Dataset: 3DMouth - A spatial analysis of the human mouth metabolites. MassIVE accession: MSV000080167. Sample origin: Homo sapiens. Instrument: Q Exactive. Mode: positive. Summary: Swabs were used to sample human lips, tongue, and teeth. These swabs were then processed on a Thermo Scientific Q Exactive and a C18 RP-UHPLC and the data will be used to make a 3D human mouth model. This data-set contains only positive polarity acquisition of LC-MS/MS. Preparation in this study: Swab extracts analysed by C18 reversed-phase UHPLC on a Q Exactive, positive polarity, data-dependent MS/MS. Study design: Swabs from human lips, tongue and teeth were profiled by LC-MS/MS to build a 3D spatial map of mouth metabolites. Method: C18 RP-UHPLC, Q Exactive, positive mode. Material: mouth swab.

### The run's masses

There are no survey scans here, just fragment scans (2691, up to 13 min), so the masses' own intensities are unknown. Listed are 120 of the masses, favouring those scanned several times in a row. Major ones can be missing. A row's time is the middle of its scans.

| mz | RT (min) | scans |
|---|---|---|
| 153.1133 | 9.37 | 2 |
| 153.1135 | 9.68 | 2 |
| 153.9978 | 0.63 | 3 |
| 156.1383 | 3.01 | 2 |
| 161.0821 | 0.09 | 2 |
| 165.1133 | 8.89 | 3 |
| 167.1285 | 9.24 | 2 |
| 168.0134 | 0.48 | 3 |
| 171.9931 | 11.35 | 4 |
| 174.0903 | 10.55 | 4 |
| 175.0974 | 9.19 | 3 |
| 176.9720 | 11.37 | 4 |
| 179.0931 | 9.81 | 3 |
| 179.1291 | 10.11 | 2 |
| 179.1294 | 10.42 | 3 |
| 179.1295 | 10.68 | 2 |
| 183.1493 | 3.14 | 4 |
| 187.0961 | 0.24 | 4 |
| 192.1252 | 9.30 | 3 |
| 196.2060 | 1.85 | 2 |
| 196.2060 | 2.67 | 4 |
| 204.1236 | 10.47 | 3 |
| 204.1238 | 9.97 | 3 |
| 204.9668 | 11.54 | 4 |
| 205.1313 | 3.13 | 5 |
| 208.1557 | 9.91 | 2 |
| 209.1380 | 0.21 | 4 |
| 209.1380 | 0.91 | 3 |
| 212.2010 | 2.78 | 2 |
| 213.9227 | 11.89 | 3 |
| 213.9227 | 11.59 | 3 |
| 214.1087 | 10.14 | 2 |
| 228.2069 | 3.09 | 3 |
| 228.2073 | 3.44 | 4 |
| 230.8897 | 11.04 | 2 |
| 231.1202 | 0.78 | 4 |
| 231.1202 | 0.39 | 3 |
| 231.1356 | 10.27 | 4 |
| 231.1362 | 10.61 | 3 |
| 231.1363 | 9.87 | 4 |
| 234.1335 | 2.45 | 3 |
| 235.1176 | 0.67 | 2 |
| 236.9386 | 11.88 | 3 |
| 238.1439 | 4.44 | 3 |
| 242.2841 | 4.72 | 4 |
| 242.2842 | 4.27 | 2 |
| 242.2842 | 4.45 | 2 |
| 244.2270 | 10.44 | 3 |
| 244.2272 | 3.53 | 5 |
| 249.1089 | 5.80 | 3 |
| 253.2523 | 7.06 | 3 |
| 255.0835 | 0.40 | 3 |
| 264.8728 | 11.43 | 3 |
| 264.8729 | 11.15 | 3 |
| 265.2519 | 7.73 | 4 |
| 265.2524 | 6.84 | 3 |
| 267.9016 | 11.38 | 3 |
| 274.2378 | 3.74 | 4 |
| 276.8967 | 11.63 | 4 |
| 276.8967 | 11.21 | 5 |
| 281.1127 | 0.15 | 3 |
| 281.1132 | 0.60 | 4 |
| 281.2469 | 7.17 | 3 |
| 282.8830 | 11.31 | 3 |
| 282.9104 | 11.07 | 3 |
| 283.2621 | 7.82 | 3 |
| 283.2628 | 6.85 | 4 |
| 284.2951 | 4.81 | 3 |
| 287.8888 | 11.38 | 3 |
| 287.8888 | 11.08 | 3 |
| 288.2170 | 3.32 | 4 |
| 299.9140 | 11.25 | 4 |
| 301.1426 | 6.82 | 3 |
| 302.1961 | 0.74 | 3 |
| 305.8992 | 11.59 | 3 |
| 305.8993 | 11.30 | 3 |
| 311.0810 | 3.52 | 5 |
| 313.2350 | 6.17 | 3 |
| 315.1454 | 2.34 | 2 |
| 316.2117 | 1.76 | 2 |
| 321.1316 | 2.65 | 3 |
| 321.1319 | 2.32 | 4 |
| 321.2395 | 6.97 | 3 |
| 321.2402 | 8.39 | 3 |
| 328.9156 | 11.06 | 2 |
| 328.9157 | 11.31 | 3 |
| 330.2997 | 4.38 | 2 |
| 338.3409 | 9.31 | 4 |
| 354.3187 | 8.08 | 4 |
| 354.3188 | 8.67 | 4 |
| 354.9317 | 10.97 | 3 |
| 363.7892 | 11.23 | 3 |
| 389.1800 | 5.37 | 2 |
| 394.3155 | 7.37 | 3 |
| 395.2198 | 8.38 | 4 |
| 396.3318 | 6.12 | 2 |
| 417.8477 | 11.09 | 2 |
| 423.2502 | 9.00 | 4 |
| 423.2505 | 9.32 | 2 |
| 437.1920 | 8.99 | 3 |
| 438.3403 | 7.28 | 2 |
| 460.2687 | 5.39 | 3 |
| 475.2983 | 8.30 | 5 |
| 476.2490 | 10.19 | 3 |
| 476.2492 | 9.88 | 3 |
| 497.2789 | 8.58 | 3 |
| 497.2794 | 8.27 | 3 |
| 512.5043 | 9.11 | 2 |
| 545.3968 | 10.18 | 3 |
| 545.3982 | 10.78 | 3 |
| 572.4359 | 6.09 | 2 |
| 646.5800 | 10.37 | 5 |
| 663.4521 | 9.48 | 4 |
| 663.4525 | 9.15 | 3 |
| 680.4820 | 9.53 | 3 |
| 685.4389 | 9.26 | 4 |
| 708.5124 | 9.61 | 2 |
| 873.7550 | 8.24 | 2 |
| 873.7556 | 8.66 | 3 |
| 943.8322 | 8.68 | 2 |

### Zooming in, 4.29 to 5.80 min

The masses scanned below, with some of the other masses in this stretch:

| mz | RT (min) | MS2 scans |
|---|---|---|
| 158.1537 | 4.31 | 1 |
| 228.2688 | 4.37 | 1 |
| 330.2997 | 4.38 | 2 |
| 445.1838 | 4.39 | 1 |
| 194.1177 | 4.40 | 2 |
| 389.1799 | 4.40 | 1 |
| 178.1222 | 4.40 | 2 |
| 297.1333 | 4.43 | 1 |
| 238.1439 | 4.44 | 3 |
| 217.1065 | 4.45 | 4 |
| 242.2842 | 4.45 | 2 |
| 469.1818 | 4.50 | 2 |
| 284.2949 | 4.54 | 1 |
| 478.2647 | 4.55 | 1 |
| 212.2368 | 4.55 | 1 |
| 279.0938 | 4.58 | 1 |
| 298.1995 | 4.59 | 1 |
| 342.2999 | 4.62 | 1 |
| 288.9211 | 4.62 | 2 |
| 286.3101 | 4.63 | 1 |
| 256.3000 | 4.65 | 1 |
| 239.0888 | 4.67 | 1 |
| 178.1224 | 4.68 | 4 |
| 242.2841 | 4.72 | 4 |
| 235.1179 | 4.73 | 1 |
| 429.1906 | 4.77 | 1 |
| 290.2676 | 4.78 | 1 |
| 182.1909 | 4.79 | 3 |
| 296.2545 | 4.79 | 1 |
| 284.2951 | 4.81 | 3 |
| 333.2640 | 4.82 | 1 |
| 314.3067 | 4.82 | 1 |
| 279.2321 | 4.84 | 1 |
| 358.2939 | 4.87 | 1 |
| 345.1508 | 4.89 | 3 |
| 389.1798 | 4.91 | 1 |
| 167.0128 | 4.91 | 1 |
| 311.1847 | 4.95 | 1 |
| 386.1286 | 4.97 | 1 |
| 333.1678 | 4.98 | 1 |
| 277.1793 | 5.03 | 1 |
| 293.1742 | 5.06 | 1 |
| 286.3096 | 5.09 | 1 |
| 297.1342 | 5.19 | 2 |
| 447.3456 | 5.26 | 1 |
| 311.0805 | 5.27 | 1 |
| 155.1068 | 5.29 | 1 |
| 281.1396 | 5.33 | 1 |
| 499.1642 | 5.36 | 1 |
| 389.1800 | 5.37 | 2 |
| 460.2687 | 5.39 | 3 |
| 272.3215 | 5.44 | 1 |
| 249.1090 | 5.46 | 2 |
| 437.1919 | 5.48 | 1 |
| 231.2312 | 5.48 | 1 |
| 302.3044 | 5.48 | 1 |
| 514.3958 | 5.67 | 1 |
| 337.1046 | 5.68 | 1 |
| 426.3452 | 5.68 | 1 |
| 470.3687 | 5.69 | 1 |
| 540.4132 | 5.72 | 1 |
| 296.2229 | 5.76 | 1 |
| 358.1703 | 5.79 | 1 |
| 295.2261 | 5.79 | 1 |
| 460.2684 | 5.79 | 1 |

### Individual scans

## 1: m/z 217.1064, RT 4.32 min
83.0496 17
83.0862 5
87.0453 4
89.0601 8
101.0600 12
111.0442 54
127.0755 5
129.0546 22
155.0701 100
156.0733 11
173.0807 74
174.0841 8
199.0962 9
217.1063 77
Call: Composition C10H17O5+; not identified further. Confidence 0.99.
Annotated peaks: 83.0496 = C5H7O+; 83.0862 = C6H11+; 87.0453 = C4H7O2+; 89.0601 = C4H9O2+; 101.0600 = C5H9O2+; 111.0442 = C6H7O2+; 127.0755 = C7H11O2+ loss of C3H6O3; 129.0546 = C6H9O3+ loss of C4H8O2; 155.0701 = C8H11O3+ loss of C2H6O2; 173.0807 = C8H13O4+ loss of C2H4O; 199.0962 = C10H15O4+ loss of H2O; 217.1063 = C10H17O5+ precursor

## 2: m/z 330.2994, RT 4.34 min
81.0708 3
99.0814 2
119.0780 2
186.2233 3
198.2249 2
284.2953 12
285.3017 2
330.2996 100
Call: Best ion formula, uncertain: C19H40NO3+. Confidence 0.54.
Annotated peaks: 81.0708 = C6H9+; 99.0814 = C6H11O+; 186.2233 = C12H28N+; 284.2953 = C18H38NO+ loss of CH2O2; 330.2996 = C19H40NO3+ precursor

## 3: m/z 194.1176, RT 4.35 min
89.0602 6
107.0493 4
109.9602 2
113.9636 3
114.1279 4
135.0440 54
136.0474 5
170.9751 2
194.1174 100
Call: Composition C11H16NO2+; not identified further. Confidence 0.99.
Annotated peaks: 107.0493 = C7H7O+ loss of C4H9NO; 135.0440 = C8H7O2+ loss of C3H9N; 194.1174 = C11H16NO2+ precursor

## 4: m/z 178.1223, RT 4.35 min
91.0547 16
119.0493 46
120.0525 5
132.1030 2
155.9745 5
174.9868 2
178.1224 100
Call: Composition C11H16NO+; not identified further. Confidence 1.00.
Annotated peaks: 91.0547 = C7H7+ loss of C4H9NO; 119.0493 = C8H7O+ loss of C3H9N; 178.1224 = C11H16NO+ precursor

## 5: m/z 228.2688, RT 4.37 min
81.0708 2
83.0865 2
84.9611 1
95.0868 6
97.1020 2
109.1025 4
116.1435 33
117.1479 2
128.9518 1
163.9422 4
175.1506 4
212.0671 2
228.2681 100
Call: Composition C15H34N+; not identified further. Confidence 1.00. Class: Organonitrogen compounds.
Annotated peaks: 83.0865 = C6H11+; 97.1020 = C7H13+; 116.1435 = C7H18N+; 228.2681 = C15H34N+ precursor

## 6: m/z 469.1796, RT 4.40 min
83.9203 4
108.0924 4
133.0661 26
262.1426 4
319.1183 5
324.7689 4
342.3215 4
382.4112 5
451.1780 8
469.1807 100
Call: Best ion formula, uncertain: C24H30NaO8+. This scan alone may not settle the call. Confidence 0.67.
Annotated peaks: 133.0661 = C9H9O+; 451.1780 = C24H28NaO7+ loss of H2O; 469.1807 = C24H30NaO8+ precursor

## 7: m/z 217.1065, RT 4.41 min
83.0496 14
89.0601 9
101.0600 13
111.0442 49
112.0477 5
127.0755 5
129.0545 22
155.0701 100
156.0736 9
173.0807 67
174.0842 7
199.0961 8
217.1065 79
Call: Composition C10H17O5+; not identified further. Confidence 0.99.
Annotated peaks: 83.0496 = C5H7O+; 89.0601 = C4H9O2+; 101.0600 = C5H9O2+; 111.0442 = C6H7O2+; 127.0755 = C7H11O2+ loss of C3H6O3; 129.0545 = C6H9O3+ loss of C4H8O2; 155.0701 = C8H11O3+ loss of C2H6O2; 173.0807 = C8H13O4+ loss of C2H4O; 199.0961 = C10H15O4+ loss of H2O; 217.1065 = C10H17O5+ precursor

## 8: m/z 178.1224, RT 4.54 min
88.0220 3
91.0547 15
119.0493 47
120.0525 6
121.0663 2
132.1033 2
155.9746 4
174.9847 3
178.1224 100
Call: Composition C11H16NO+; not identified further. This scan alone may not settle the call. Confidence 0.95.
Annotated peaks: 91.0547 = C7H7+ loss of C4H9NO; 119.0493 = C8H7O+ loss of C3H9N; 121.0663 = C8H9O+ loss of C3H7N; 178.1224 = C11H16NO+ precursor

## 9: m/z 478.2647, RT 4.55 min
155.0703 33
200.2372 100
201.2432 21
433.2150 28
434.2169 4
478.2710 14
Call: Composition C22H40NO10+; not identified further. This scan alone may not settle the call. Confidence 0.95.
Annotated peaks: 155.0703 = C8H11O3+; 200.2372 = C13H30N+; 478.2710 = C22H40NO10+ precursor

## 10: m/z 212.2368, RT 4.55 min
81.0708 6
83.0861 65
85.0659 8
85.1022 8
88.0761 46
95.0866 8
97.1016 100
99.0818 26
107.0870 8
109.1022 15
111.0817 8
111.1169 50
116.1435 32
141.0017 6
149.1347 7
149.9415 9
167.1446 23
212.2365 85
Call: Fragments with one fitting formula: 116.1435 C7H18N+, 111.1169 C8H15+, 97.1016 C7H13+, 85.1022 C6H13+, 83.0861 C6H11+. Candidate ion formulas, none certain: C14H30N+ 0.48.

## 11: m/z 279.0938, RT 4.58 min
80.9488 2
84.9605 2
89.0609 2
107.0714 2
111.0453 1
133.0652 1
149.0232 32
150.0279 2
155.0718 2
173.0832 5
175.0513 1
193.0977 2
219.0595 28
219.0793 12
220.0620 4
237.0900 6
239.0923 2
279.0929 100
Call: Best ion formula, uncertain: C18H16OP+.

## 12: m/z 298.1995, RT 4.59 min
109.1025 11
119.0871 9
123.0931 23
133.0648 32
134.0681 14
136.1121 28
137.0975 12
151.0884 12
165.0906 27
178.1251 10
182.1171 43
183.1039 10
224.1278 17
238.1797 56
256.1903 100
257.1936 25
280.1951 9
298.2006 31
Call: Best ion formula, uncertain: C16H28NO4+. Confidence 0.81.
Annotated peaks: 109.1025 = C8H13+; 119.0871 = C9H11+; 133.0648 = C9H9O+; 136.1121 = C9H14N+; 137.0975 = C9H13O+; 165.0906 = C10H13O2+; 178.1251 = C11H16NO+; 182.1171 = C10H16NO2+; 183.1039 = C10H15O3+; 224.1278 = C12H18NO3+ loss of C4H10O; 238.1797 = C14H24NO2+ loss of C2H4O2; 256.1903 = C14H26NO3+ loss of C2H2O; 298.2006 = C16H28NO4+ precursor

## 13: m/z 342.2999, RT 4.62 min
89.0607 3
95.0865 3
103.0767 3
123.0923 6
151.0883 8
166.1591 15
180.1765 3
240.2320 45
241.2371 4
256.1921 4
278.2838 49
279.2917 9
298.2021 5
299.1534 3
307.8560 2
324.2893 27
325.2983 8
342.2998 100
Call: Likely formula C20H39NO3 ([M+H]+, ion C20H40NO3+). This scan alone may not settle the call. Confidence 0.81.
Annotated peaks: 95.0865 = C7H11+; 103.0767 = C5H11O2+; 166.1591 = C11H20N+; 180.1765 = C12H22N+; 240.2320 = C15H30NO+; 256.1921 = C14H26NO3+ loss of C6H14; 278.2838 = C19H36N+ loss of CH2O2 + H2O; 324.2893 = C20H38NO2+ loss of H2O; 342.2998 = C20H40NO3+ precursor

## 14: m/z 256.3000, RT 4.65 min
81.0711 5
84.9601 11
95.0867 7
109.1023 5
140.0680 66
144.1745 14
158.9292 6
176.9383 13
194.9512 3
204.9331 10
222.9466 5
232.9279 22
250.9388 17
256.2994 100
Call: Fragments with one fitting formula: 144.1745 C9H22N+.

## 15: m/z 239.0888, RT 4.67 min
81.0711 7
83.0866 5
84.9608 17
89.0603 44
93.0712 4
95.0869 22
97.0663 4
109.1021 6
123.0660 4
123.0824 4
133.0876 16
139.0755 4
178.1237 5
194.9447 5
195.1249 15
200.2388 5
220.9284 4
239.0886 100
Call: Tentatively Lactone G (AA-DEG), O=C1CCCCC(=O)OCCOCCO1 (C10H16O5, [M+Na]+). This ion alone may not settle the call. Confidence 0.58.
Annotated peaks: 81.0711 = C6H9+; 83.0866 = C6H11+; 89.0603 = C4H9O2+; 93.0712 = C7H9+; 95.0869 = C7H11+; 97.0663 = C6H9O+; 109.1021 = C8H13+; 123.0660 = C4H11O4+; 123.0824 = C8H11O+; 133.0876 = C6H13O3+; 139.0755 = C8H11O2+; 239.0886 = C10H16NaO5+ precursor

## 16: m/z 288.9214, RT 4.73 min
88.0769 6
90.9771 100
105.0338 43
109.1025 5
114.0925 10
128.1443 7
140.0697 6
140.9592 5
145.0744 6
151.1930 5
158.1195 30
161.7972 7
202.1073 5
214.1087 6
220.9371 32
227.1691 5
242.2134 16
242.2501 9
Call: Fragments with one fitting formula: 88.0769 C4H10NO+.

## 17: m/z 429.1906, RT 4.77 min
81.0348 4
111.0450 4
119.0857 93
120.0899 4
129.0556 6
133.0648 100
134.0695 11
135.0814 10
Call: Best ion formula, uncertain: C24H29O7+. Confidence 0.88.
Annotated peaks: 81.0348 = C5H5O+; 111.0450 = C6H7O2+; 119.0857 = C9H11+; 129.0556 = C6H9O3+; 133.0648 = C9H9O+; 135.0814 = C9H11O+

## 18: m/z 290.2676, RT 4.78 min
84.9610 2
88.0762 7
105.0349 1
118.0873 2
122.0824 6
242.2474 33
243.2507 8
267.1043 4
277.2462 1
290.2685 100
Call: Likely formula C16H35NO3 ([M+H]+, ion C16H36NO3+). Confidence 0.79. Class: Organonitrogen compounds.
Annotated peaks: 88.0762 = C4H10NO+; 118.0873 = C5H12NO2+; 122.0824 = C4H12NO3+; 242.2474 = C15H32NO+ loss of CH4O2; 290.2685 = C16H36NO3+ precursor
Possible structures for C16H35NO3 [M+H]+ (probability): 46% N,N-bis(2-hydroxyethyl)dodecan-1-amine oxide, CCCCCCCCCCCC[N+]([O-])(CCO)CCO; 54% something else

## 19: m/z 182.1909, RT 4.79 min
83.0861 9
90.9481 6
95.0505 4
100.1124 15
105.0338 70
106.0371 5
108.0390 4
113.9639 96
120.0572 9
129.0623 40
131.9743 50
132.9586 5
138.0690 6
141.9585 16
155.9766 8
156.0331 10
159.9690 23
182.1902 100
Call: Best ion formula, uncertain: C12H24N+. Much of the strong signal is not assigned to this ion.

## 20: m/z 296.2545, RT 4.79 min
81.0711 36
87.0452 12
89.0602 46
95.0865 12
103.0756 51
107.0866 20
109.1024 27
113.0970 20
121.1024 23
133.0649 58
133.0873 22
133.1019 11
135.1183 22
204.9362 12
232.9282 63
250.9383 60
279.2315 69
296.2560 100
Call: Fragments with one fitting formula: 95.0865 C7H11+, 89.0602 C4H9O2+, 87.0452 C4H7O2+, 81.0711 C6H9+. Often a marker: 89.0602 (polyethylene glycol unit); isomers are possible.

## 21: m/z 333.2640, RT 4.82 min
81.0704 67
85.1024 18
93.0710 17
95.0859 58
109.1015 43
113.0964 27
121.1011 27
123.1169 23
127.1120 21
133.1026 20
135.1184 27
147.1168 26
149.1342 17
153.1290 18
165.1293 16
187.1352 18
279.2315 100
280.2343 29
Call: Likely formula C18H36O5 ([M+H]+, ion C18H37O5+). Confidence 0.99. Class: Fatty Acyls.
Annotated peaks: 81.0704 = C6H9+; 85.1024 = C6H13+; 93.0710 = C7H9+; 95.0859 = C7H11+; 109.1015 = C8H13+; 113.0964 = C7H13O+; 121.1011 = C9H13+; 123.1169 = C9H15+; 127.1120 = C8H15O+; 133.1026 = C10H13+; 135.1184 = C10H15+; 147.1168 = C11H15+; 149.1342 = C11H17+; 153.1290 = C10H17O+; 165.1293 = C11H17O+; 187.1352 = C10H19O3+; 279.2315 = C18H31O2+ loss of 3 H2O
Possible structures for C18H36O5 [M+H]+ (probability): 9% 9,11,12-trihydroxyoctadecanoic acid, CCCCCCC(O)C(O)CC(O)CCCCCCCC(=O)O; 6% 10,11,12-trihydroxyoctadecanoic acid, CCCCCCC(O)C(O)C(O)CCCCCCCCC(=O)O; 5% 9,10,12-trihydroxyoctadecanoic acid, CCCCCCC(O)CC(O)C(O)CCCCCCCC(=O)O; 80% something else

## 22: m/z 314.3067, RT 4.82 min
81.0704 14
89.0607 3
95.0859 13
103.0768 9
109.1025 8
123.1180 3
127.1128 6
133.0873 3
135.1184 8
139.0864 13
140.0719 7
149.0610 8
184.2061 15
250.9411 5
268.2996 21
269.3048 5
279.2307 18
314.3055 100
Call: Likely formula C19H39NO2 ([M+H]+, ion C19H40NO2+). Confidence 0.79. Class: Carboxylic acids and derivatives. This scan alone may not settle the call.
Annotated peaks: 81.0704 = C6H9+; 95.0859 = C7H11+; 103.0768 = C5H11O2+; 109.1025 = C8H13+; 123.1180 = C9H15+; 127.1128 = C8H15O+; 135.1184 = C10H15+; 184.2061 = C12H26N+; 268.2996 = C18H38N+ loss of CH2O2; 314.3055 = C19H40NO2+ precursor
Possible structures for C19H39NO2 [M+H]+ (probability): 11% CCCCCCCCCCCC(NCCCCCC)C(=O)O (in silico); 89% something else

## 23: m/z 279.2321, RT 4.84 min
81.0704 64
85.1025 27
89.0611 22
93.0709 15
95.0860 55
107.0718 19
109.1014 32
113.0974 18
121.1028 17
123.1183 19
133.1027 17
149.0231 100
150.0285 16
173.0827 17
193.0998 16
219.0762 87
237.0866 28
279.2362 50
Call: Fragments with one fitting formula: 133.1027 C10H13+, 123.1183 C9H15+, 121.1028 C9H13+, 95.0860 C7H11+, 93.0709 C7H9+, 89.0611 C4H9O2+, 85.1025 C6H13+, 81.0704 C6H9+. Often a marker: 89.0611 (polyethylene glycol unit); isomers are possible.

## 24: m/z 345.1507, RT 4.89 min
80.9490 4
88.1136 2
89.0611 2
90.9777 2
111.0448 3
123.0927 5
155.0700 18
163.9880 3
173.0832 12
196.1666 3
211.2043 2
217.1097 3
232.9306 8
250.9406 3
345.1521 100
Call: Tentatively bis[2-(2-hydroxyethoxy)ethyl] hexanedioate, O=C(CCCCC(=O)OCCOCCO)OCCOCCO (C14H26O8, [M+Na]+). This ion alone may not settle the call. Confidence 0.57.
Annotated peaks: 89.0611 = C4H9O2+; 111.0448 = C6H7O2+; 173.0832 = C8H13O4+; 217.1097 = C10H17O5+; 345.1521 = C14H26NaO8+ precursor

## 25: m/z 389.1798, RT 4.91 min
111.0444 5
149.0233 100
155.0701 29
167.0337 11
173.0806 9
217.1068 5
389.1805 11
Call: Tentatively 1,4,7,14,17-pentaoxacyclotricosane-8,13,18,23-tetrone, O=C1CCCCC(=O)OCCOC(=O)CCCCC(=O)OCCOCCO1 (C18H28O9, [M+H]+). Confidence 0.61.
Annotated peaks: 111.0444 = C6H7O2+; 149.0233 = C8H5O3+; 155.0701 = C8H11O3+; 167.0337 = C8H7O4+; 173.0806 = C8H13O4+; 217.1068 = C10H17O5+; 389.1805 = C18H29O9+ precursor
Possible structures for C18H28O9 [M+H]+ (probability): 61% 1,4,7,14,17-pentaoxacyclotricosane-8,13,18,23-tetrone, O=C1CCCCC(=O)OCCOC(=O)CCCCC(=O)OCCOCCO1; 39% something else

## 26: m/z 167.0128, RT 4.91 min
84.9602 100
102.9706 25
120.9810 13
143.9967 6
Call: Reads as inorganic or metal-containing ion. Confidence 0.80.

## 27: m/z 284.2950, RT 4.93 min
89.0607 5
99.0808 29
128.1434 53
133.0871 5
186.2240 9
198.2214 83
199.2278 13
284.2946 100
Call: Likely formula C18H37NO ([M+H]+, ion C18H38NO+). Confidence 0.89.
Annotated peaks: 99.0808 = C6H11O+; 128.1434 = C8H18N+; 186.2240 = C12H28N+ loss of C6H10O; 198.2214 = C13H28N+ loss of C5H10O; 284.2946 = C18H38NO+ precursor

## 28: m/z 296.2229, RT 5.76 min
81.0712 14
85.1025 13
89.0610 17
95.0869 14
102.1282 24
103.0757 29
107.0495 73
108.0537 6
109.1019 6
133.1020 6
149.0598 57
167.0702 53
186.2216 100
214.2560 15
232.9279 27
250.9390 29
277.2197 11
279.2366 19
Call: Best ion formula, uncertain: C17H30NO3+. Confidence 0.82.
Annotated peaks: 81.0712 = C6H9+; 85.1025 = C6H13+; 95.0869 = C7H11+; 102.1282 = C6H16N+; 103.0757 = C5H11O2+; 107.0495 = C7H7O+; 109.1019 = C8H13+; 133.1020 = C10H13+; 149.0598 = C9H9O2+; 167.0702 = C9H11O3+

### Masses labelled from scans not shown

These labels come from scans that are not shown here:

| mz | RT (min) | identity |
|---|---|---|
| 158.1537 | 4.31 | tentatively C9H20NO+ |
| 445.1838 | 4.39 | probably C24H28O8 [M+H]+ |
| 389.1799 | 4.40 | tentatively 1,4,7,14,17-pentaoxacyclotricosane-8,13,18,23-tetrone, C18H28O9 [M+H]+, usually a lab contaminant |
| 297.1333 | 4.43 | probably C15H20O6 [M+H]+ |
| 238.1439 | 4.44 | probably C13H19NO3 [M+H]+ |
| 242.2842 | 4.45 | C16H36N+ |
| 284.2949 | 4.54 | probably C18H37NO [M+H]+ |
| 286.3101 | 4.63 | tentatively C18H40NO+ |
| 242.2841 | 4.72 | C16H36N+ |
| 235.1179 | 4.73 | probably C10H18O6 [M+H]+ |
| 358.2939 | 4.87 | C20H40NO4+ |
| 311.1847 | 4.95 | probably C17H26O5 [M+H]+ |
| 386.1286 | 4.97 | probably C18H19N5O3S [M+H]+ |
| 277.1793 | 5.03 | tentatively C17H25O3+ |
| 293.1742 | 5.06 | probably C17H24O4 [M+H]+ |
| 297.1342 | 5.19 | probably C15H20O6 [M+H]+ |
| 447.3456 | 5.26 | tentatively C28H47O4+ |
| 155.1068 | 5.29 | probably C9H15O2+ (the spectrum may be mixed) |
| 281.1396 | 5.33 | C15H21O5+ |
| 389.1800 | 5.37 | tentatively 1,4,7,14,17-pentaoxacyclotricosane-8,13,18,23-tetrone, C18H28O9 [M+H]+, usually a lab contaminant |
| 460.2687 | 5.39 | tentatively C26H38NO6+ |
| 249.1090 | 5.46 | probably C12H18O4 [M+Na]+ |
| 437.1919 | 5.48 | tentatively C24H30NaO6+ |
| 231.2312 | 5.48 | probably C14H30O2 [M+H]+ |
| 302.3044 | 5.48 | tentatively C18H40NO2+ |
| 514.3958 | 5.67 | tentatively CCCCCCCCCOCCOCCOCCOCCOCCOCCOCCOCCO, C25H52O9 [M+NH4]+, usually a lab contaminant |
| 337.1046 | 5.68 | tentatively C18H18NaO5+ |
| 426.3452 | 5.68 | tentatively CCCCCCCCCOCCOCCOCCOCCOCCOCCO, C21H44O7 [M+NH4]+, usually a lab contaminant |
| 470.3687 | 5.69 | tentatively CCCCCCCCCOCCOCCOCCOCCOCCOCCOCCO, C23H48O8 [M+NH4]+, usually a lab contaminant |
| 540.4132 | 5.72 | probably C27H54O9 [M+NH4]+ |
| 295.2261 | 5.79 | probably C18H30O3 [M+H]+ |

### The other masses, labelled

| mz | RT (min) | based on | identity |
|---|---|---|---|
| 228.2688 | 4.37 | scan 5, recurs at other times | C15H34N+ (perhaps background, or a peak's tail) |
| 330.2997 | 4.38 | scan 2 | tentatively C19H40NO3+ |
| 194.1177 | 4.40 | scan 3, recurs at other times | C11H16NO2+ (perhaps background, or a peak's tail) |
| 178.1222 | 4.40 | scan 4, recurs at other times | C11H16NO+ (perhaps background, or a peak's tail) |
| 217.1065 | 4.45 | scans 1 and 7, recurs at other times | C10H17O5+ (perhaps background, or a peak's tail) |
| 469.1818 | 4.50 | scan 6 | tentatively C24H30NaO8+ |
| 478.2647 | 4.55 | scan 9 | probably C22H40NO10+ |
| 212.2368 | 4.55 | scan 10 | not assigned |
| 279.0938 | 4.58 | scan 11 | tentatively C18H16OP+ |
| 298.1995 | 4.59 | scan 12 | tentatively C16H28NO4+ |
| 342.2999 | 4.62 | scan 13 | probably C20H39NO3 [M+H]+ |
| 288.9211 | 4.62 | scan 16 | not assigned |
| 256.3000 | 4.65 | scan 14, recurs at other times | not assigned (perhaps background, or a peak's tail) |
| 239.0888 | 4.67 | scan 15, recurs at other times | tentatively Lactone G (AA-DEG), C10H16O5 [M+Na]+, usually a lab contaminant (perhaps background, or a peak's tail) |
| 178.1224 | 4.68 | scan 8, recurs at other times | probably C11H16NO+ (perhaps background, or a peak's tail) |
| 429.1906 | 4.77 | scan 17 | tentatively C24H29O7+ |
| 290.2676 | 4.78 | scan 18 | probably C16H35NO3 [M+H]+ |
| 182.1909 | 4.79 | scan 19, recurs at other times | tentatively C12H24N+ (the spectrum may be mixed) (perhaps background, or a peak's tail) |
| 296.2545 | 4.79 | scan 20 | not assigned |
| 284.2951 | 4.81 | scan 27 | probably C18H37NO [M+H]+ |
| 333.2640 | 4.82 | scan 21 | probably C18H36O5 [M+H]+ |
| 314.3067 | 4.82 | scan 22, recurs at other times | probably C19H39NO2 [M+H]+ (perhaps background, or a peak's tail) |
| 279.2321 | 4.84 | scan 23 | not assigned |
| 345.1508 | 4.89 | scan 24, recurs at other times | tentatively bis[2-(2-hydroxyethoxy)ethyl] hexanedioate, C14H26O8 [M+Na]+, usually a lab contaminant (perhaps background, or a peak's tail) |
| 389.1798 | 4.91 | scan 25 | tentatively 1,4,7,14,17-pentaoxacyclotricosane-8,13,18,23-tetrone, C18H28O9 [M+H]+, usually a lab contaminant |
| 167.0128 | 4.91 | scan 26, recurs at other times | probably an inorganic or metal-containing ion (perhaps background, or a peak's tail) |
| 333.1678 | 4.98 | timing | probably [M+Na]+ of the molecule that gives 311.1847 (C17H26O5) |
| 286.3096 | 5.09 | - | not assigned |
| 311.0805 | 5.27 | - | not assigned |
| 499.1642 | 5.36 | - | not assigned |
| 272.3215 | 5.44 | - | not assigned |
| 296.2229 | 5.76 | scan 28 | tentatively C17H30NO3+ |
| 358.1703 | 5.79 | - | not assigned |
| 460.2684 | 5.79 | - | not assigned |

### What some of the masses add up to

- At 4.95 min, 2 masses probably come from one molecule, C17H26O5: 311.1847 [M+H]+ and 333.1678 [M+Na]+.